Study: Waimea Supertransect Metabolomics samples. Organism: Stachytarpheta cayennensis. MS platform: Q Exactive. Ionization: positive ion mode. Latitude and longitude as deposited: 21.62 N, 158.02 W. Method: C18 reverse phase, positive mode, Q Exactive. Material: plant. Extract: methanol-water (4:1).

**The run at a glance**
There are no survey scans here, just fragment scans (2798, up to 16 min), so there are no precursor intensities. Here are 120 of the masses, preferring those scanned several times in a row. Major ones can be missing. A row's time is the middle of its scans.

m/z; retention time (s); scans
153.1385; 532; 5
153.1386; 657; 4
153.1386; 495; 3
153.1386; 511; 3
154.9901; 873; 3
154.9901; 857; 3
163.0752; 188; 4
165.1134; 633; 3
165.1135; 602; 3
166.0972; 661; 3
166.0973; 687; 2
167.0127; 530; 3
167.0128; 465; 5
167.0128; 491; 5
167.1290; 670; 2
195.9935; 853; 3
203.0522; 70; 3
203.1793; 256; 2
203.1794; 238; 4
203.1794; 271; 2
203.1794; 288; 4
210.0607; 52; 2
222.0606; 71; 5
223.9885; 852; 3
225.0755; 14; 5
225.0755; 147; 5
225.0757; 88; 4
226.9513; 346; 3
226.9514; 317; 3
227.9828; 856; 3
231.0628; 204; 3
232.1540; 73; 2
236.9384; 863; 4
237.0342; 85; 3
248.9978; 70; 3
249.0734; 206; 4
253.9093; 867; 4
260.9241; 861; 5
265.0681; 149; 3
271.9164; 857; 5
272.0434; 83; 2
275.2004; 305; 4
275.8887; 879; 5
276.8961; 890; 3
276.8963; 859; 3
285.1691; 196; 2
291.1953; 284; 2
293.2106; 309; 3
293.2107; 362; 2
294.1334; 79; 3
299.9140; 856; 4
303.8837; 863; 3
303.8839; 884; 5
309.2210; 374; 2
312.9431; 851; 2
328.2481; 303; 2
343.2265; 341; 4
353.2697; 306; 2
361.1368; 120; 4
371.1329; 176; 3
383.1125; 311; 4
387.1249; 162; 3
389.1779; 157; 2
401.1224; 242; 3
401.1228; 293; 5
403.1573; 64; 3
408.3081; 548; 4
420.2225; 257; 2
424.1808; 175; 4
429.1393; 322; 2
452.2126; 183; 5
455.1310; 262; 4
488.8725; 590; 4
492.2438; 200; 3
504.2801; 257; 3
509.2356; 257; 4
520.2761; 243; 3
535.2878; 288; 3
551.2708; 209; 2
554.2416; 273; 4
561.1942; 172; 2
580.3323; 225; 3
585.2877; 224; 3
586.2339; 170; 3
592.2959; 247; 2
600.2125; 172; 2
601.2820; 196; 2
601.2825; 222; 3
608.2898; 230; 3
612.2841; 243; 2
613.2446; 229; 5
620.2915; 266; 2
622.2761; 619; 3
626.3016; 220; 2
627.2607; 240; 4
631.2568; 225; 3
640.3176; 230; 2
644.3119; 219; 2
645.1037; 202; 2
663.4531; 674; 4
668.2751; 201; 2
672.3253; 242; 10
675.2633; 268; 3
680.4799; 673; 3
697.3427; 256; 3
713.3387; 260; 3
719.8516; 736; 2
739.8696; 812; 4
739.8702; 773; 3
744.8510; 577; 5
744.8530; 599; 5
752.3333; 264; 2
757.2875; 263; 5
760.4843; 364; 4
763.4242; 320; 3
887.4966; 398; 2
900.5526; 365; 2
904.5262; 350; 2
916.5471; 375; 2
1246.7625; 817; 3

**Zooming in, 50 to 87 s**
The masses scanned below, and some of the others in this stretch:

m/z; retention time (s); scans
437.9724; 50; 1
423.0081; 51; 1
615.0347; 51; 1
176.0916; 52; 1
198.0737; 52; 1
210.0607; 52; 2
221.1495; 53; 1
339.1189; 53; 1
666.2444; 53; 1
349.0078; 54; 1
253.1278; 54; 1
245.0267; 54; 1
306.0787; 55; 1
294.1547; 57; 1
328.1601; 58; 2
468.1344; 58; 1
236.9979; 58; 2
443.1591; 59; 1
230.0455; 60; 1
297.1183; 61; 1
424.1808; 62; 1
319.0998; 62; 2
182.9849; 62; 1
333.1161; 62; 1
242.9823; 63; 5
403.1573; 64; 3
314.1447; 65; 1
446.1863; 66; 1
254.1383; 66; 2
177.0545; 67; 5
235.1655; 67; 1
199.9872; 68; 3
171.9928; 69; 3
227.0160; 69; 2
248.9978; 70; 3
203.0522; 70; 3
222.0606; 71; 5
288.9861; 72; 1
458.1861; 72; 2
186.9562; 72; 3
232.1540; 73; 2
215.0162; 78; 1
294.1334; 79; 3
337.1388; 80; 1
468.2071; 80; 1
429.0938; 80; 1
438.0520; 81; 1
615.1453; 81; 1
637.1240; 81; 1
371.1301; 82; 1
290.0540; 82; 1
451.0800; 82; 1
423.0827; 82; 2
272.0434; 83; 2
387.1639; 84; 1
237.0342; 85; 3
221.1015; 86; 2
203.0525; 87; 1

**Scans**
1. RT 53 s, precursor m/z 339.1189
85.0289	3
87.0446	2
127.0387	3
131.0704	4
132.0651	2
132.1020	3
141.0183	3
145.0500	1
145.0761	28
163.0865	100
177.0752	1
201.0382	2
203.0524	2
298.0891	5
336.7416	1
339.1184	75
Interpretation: Ion formula probably C15H19N2O7+. A better scan would help confirm this.
Assigned peaks:
145.0761 = C9H9N2+
163.0865 = C9H11N2O+
339.1184 = C15H19N2O7+ (precursor)

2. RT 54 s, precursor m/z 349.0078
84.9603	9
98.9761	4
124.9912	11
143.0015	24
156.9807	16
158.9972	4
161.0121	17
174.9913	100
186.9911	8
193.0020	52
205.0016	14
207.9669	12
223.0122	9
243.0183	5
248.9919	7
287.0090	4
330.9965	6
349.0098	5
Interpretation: Likely metal adduct ion.

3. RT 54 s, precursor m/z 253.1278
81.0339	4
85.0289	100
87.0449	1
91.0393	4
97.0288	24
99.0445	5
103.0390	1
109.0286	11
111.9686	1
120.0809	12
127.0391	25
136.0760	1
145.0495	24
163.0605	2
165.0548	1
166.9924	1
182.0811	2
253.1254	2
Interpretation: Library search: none. Formula candidates: C10H21O7+, score 0.81. Top candidate: [M+H]+ of C10H20O7. If C10H21O7+: fragment formulas: 127.0391 C6H7O3+, 109.0286 C6H5O2+, 99.0445 C5H7O2+, 97.0288 C5H5O2+, 91.0393 C3H7O3+, 85.0289 C4H5O2+, 81.0339 C5H5O+.

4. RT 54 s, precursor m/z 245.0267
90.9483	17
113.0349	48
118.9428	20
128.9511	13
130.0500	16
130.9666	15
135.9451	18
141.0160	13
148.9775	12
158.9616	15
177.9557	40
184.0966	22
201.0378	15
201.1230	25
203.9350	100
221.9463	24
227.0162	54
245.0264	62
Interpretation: Ion formula probably C7H10NaO8+. This ion alone may not settle the call. Much of the strong signal is not assigned to this ion.

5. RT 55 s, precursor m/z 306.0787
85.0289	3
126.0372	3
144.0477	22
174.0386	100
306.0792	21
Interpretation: Ion formula probably C9H17NNaO9+. This ion alone may not settle the call.
Assigned peaks:
174.0386 = C4H9NNaO5+
306.0792 = C9H17NNaO9+ (precursor)

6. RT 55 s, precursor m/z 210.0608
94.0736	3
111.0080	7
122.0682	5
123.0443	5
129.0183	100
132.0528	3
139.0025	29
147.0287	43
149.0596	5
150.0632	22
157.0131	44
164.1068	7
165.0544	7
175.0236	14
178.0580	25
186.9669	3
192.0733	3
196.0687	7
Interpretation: Likely Citric acid, O=C(O)CC(O)(CC(=O)O)C(=O)O (C6H8O7, [M+NH4]+). Class: Carboxylic acids and derivatives.
Candidates for C6H8O7 [M+NH4]+, with the chance of each:
Citric acid, O=C(O)CC(O)(CC(=O)O)C(=O)O: 78%
other: 22%
Assigned peaks:
111.0080 = C5H3O3+
129.0183 = C5H5O4+
147.0287 = C5H7O5+
157.0131 = C6H5O5+
175.0236 = C6H7O6+

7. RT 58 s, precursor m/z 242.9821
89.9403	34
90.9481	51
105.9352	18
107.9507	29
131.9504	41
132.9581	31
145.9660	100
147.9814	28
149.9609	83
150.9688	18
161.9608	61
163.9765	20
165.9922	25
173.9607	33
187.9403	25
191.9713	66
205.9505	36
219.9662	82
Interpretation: Likely inorganic or metal-containing ion.

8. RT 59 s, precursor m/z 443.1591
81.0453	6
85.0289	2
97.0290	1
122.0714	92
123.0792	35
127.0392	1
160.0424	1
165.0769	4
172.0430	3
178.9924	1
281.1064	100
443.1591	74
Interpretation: Ion formula probably C18H27N4O7S+.
Candidates for C18H26N4O7S [M+H]+, with the chance of each:
Cc1ncc(Cn2c(C)c(CCOC3OC(CO)C(O)C(O)C3O)sc2=O)c(N)n1 (in silico): 17%
other: 83%
Assigned peaks:
81.0453 = C4H5N2+
122.0714 = C6H8N3+
123.0792 = C6H9N3+•
443.1591 = C18H27N4O7S+ (precursor)

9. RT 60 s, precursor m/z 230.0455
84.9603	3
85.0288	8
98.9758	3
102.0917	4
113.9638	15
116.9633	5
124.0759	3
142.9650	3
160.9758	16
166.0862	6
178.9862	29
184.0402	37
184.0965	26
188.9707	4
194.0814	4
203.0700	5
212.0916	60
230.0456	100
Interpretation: Reads as iron adduct ion (FeC6H14N4O2+).

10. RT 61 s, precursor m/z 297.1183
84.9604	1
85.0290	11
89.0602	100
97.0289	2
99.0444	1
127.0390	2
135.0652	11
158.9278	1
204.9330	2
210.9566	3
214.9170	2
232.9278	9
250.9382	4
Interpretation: Likely formula C11H20O9 ([M+H]+, ion C11H21O9+).
Assigned peaks:
85.0290 = C4H5O2+
89.0602 = C4H9O2+
135.0652 = C5H11O4+

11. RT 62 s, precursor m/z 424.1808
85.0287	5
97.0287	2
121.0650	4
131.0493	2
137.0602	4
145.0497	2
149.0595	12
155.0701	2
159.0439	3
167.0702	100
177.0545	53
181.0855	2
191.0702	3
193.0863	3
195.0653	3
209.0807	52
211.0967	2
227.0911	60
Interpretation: Likely formula C17H26O11 ([M+NH4]+, ion C17H30NO11+).
Candidates for C17H26O11 [M+NH4]+, with the chance of each:
COc1cc(C(O)C(O)CO)cc(OC)c1OC1OC(CO)C(O)C(O)C1O: 15%
COc1cc(C(O)C(CO)OC2OC(CO)C(O)C(O)C2O)cc(OC)c1O: 13%
COc1cc(C(OC2OC(CO)C(O)C(O)C2O)C(O)CO)cc(OC)c1O: 12%
COc1cc(C(O)C(O)COC2OC(CO)C(O)C(O)C2O)cc(OC)c1O: 3%
other: 57%
Assigned peaks:
85.0287 = C4H5O2+
137.0602 = C8H9O2+
149.0595 = C9H9O2+
167.0702 = C9H11O3+
177.0545 = C10H9O3+
209.0807 = C11H13O4+
227.0911 = C11H15O5+

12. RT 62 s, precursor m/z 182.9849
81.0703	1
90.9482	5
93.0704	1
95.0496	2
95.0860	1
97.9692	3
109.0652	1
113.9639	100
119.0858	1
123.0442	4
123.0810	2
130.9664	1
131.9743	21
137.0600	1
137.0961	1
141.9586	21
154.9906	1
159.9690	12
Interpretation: Likely inorganic or metal-containing ion.

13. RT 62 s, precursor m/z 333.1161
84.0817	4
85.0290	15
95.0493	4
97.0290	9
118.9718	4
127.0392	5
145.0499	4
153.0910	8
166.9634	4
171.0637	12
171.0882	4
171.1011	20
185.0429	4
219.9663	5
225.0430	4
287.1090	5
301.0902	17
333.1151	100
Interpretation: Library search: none. No formula scored well. Precursor loses CH4O to 301.0902, C6H10O5 to 171.0637. Low-mass fragments fit 171.0882 C6H11N4O2+, 145.0499 C6H9O4+, 127.0392 C6H7O3+, 97.0290 C5H5O2+, 95.0493 C6H7O+, 85.0290 C4H5O2+.

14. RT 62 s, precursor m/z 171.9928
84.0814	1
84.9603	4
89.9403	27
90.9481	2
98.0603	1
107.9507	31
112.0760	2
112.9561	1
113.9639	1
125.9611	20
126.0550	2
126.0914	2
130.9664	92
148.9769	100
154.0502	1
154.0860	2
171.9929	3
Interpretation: Likely inorganic or metal-containing ion.

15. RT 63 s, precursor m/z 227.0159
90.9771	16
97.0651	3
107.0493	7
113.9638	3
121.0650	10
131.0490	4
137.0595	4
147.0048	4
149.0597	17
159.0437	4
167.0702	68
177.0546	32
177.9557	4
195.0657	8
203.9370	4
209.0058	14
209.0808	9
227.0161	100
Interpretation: Ion formula probably C7H8NaO7+. Much of the strong signal is not assigned to this ion.

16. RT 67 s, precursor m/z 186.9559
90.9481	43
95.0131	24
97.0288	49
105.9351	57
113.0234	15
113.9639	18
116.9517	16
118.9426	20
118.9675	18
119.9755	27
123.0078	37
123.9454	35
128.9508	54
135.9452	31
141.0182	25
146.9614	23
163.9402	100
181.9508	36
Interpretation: Likely inorganic or metal-containing ion.

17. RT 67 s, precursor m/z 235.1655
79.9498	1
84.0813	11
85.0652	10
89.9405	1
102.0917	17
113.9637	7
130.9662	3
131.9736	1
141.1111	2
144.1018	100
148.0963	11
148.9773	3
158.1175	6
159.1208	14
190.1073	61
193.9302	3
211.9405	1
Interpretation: Likely formula C10H19NO4 ([M+NH4]+, ion C10H23N2O4+). Class: Carboxylic acids and derivatives.
Assigned peaks:
84.0813 = C5H10N+
85.0652 = C5H9O+
102.0917 = C5H12NO+
144.1018 = C7H14NO2+
148.0963 = C6H14NO3+
158.1175 = C8H16NO2+
190.1073 = C8H16NO4+

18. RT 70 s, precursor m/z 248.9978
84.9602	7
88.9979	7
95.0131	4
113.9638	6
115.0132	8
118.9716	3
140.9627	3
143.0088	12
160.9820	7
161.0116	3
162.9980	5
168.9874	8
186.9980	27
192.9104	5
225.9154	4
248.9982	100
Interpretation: Likely inorganic or metal-containing ion. A better scan would help confirm this.

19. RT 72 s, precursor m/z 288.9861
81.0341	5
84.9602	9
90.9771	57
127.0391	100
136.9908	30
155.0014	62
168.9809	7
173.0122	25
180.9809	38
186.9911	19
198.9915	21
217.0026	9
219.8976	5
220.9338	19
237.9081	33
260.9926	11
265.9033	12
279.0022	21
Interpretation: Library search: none. No formula scored well. Precursor loses CO to 260.9926.

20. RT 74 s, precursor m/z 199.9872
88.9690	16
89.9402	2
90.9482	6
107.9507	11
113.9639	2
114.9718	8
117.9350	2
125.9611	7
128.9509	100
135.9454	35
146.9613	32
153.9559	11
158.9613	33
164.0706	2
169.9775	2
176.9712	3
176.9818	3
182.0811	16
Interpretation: Likely inorganic or metal-containing ion.

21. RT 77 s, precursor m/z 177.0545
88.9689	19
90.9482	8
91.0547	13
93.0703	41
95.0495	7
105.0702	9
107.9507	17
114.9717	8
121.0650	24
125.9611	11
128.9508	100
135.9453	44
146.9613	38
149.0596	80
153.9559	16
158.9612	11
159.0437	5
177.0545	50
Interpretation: Ion formula probably C10H9O3+. Much of the strong signal is not assigned to this ion.

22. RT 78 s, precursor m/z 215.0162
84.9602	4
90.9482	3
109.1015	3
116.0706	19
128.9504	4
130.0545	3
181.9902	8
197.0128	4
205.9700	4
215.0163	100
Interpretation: Composition C6H8NaO7+; not identified further. A better scan would help confirm this.

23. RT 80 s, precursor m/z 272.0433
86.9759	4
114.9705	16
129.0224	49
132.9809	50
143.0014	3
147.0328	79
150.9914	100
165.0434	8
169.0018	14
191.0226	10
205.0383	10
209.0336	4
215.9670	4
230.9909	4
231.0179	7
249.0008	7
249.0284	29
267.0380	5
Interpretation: Reads as calcium adduct ion (CaC9H14NO6+).

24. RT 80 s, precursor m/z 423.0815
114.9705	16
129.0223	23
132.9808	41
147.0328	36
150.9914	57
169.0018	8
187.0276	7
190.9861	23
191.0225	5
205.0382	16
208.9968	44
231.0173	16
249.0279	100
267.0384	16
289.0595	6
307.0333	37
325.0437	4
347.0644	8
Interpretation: Reads as calcium adduct ion (CaC14H23O12+).

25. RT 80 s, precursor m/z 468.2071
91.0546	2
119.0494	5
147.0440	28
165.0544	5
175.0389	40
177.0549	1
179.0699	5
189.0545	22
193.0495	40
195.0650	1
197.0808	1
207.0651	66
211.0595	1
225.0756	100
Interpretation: Likely formula C19H30O12 ([M+NH4]+, ion C19H34NO12+). Class: Prenol lipids.
Assigned peaks:
119.0494 = C8H7O+
147.0440 = C9H7O2+
165.0544 = C9H9O3+
175.0389 = C10H7O3+
179.0699 = C10H11O3+
189.0545 = C11H9O3+
193.0495 = C10H9O4+
207.0651 = C11H11O4+
225.0756 = C11H13O5+

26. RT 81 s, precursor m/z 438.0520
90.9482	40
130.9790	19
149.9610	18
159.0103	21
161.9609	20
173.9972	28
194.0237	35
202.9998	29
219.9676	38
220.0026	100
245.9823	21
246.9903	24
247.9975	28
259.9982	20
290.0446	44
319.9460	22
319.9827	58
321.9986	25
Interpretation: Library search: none. Formula candidates: C18H17ClN3O6S+, score 0.53. Top candidate: [M+H]+ of C18H16ClN3O6S. If C18H17ClN3O6S+: fragment formulas: 259.9982 C7H6N3O6S+, 247.9975 C6H6N3O6S+, 245.9823 C6H4N3O6S+, 219.9676 C3H7ClNO6S+, 173.9972 C4H4N3O3S+.

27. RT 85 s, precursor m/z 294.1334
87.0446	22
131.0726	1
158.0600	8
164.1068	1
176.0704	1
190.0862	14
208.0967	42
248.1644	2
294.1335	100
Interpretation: Composition C15H20NO5+; not identified further.
Assigned peaks:
87.0446 = C4H7O2+
158.0600 = C10H8NO+
190.0862 = C11H12NO2+
208.0967 = C11H14NO3+
294.1335 = C15H20NO5+ (precursor)

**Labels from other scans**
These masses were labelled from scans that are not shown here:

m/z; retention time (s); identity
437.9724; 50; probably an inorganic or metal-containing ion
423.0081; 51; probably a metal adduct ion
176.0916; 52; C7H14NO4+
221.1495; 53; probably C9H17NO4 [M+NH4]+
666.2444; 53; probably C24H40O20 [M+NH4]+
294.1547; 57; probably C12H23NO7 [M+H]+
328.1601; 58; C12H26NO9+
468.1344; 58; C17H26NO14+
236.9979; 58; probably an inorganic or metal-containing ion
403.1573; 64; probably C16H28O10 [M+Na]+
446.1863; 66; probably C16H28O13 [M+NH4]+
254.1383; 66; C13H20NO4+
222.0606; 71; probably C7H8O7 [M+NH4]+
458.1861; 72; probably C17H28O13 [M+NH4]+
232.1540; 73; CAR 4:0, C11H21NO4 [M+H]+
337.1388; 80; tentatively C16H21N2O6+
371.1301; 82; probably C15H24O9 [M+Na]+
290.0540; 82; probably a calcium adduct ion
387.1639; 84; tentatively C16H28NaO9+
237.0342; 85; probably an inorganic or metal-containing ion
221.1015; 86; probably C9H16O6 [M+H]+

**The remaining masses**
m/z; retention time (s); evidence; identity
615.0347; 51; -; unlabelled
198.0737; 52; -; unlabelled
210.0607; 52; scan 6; likely Citric acid, C6H8O7 [M+NH4]+
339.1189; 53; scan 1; tentatively C15H19N2O7+
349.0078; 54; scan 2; probably a metal adduct ion
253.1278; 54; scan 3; unlabelled
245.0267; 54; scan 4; tentatively C7H10NaO8+ (the spectrum may be mixed)
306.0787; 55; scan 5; tentatively C9H17NNaO9+
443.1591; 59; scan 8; tentatively C18H27N4O7S+
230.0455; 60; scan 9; probably an iron adduct ion
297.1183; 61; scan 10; probably C11H20O9 [M+H]+
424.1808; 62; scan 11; probably C17H26O11 [M+NH4]+
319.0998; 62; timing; probably [M+Na]+ of the molecule that gives 297.1183 (C11H20O9)
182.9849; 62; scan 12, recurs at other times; probably an inorganic or metal-containing ion (perhaps background, or a peak's tail)
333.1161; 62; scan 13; unlabelled
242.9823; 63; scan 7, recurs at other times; probably an inorganic or metal-containing ion (perhaps background, or a peak's tail)
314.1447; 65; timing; probably [M+NH4]+ of the molecule that gives 297.1183 (C11H20O9)
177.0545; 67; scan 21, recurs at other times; tentatively C10H9O3+ (the spectrum may be mixed) (perhaps background, or a peak's tail)
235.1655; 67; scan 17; probably C10H19NO4 [M+NH4]+
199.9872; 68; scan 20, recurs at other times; probably an inorganic or metal-containing ion (perhaps background, or a peak's tail)
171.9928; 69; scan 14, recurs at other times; probably an inorganic or metal-containing ion (perhaps background, or a peak's tail)
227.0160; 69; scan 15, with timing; probably [M+Na]+ of the molecule that gives 222.0606 (C7H8O7)
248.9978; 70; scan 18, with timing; probably [M+2Na-H]+ of the molecule that gives 222.0606 (C7H8O7)
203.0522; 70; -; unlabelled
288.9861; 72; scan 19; unlabelled
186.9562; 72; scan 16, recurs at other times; probably an inorganic or metal-containing ion (perhaps background, or a peak's tail)
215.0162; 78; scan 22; probably C6H8NaO7+
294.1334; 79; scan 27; C15H20NO5+
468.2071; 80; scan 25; probably C19H30O12 [M+NH4]+
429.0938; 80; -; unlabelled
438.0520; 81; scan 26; unlabelled
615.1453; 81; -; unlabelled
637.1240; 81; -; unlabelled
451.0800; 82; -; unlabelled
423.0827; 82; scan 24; probably a calcium adduct ion
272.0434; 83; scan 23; probably a calcium adduct ion
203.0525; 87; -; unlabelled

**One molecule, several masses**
- At 61 s, 3 masses probably come from one molecule, C11H20O9: 297.1183 [M+H]+, 319.0998 [M+Na]+ and 314.1447 [M+NH4]+.
- At 71 s, 3 masses probably come from one molecule, C7H8O7: 222.0606 [M+NH4]+, 227.0160 [M+Na]+ and 248.9978 [M+2Na-H]+.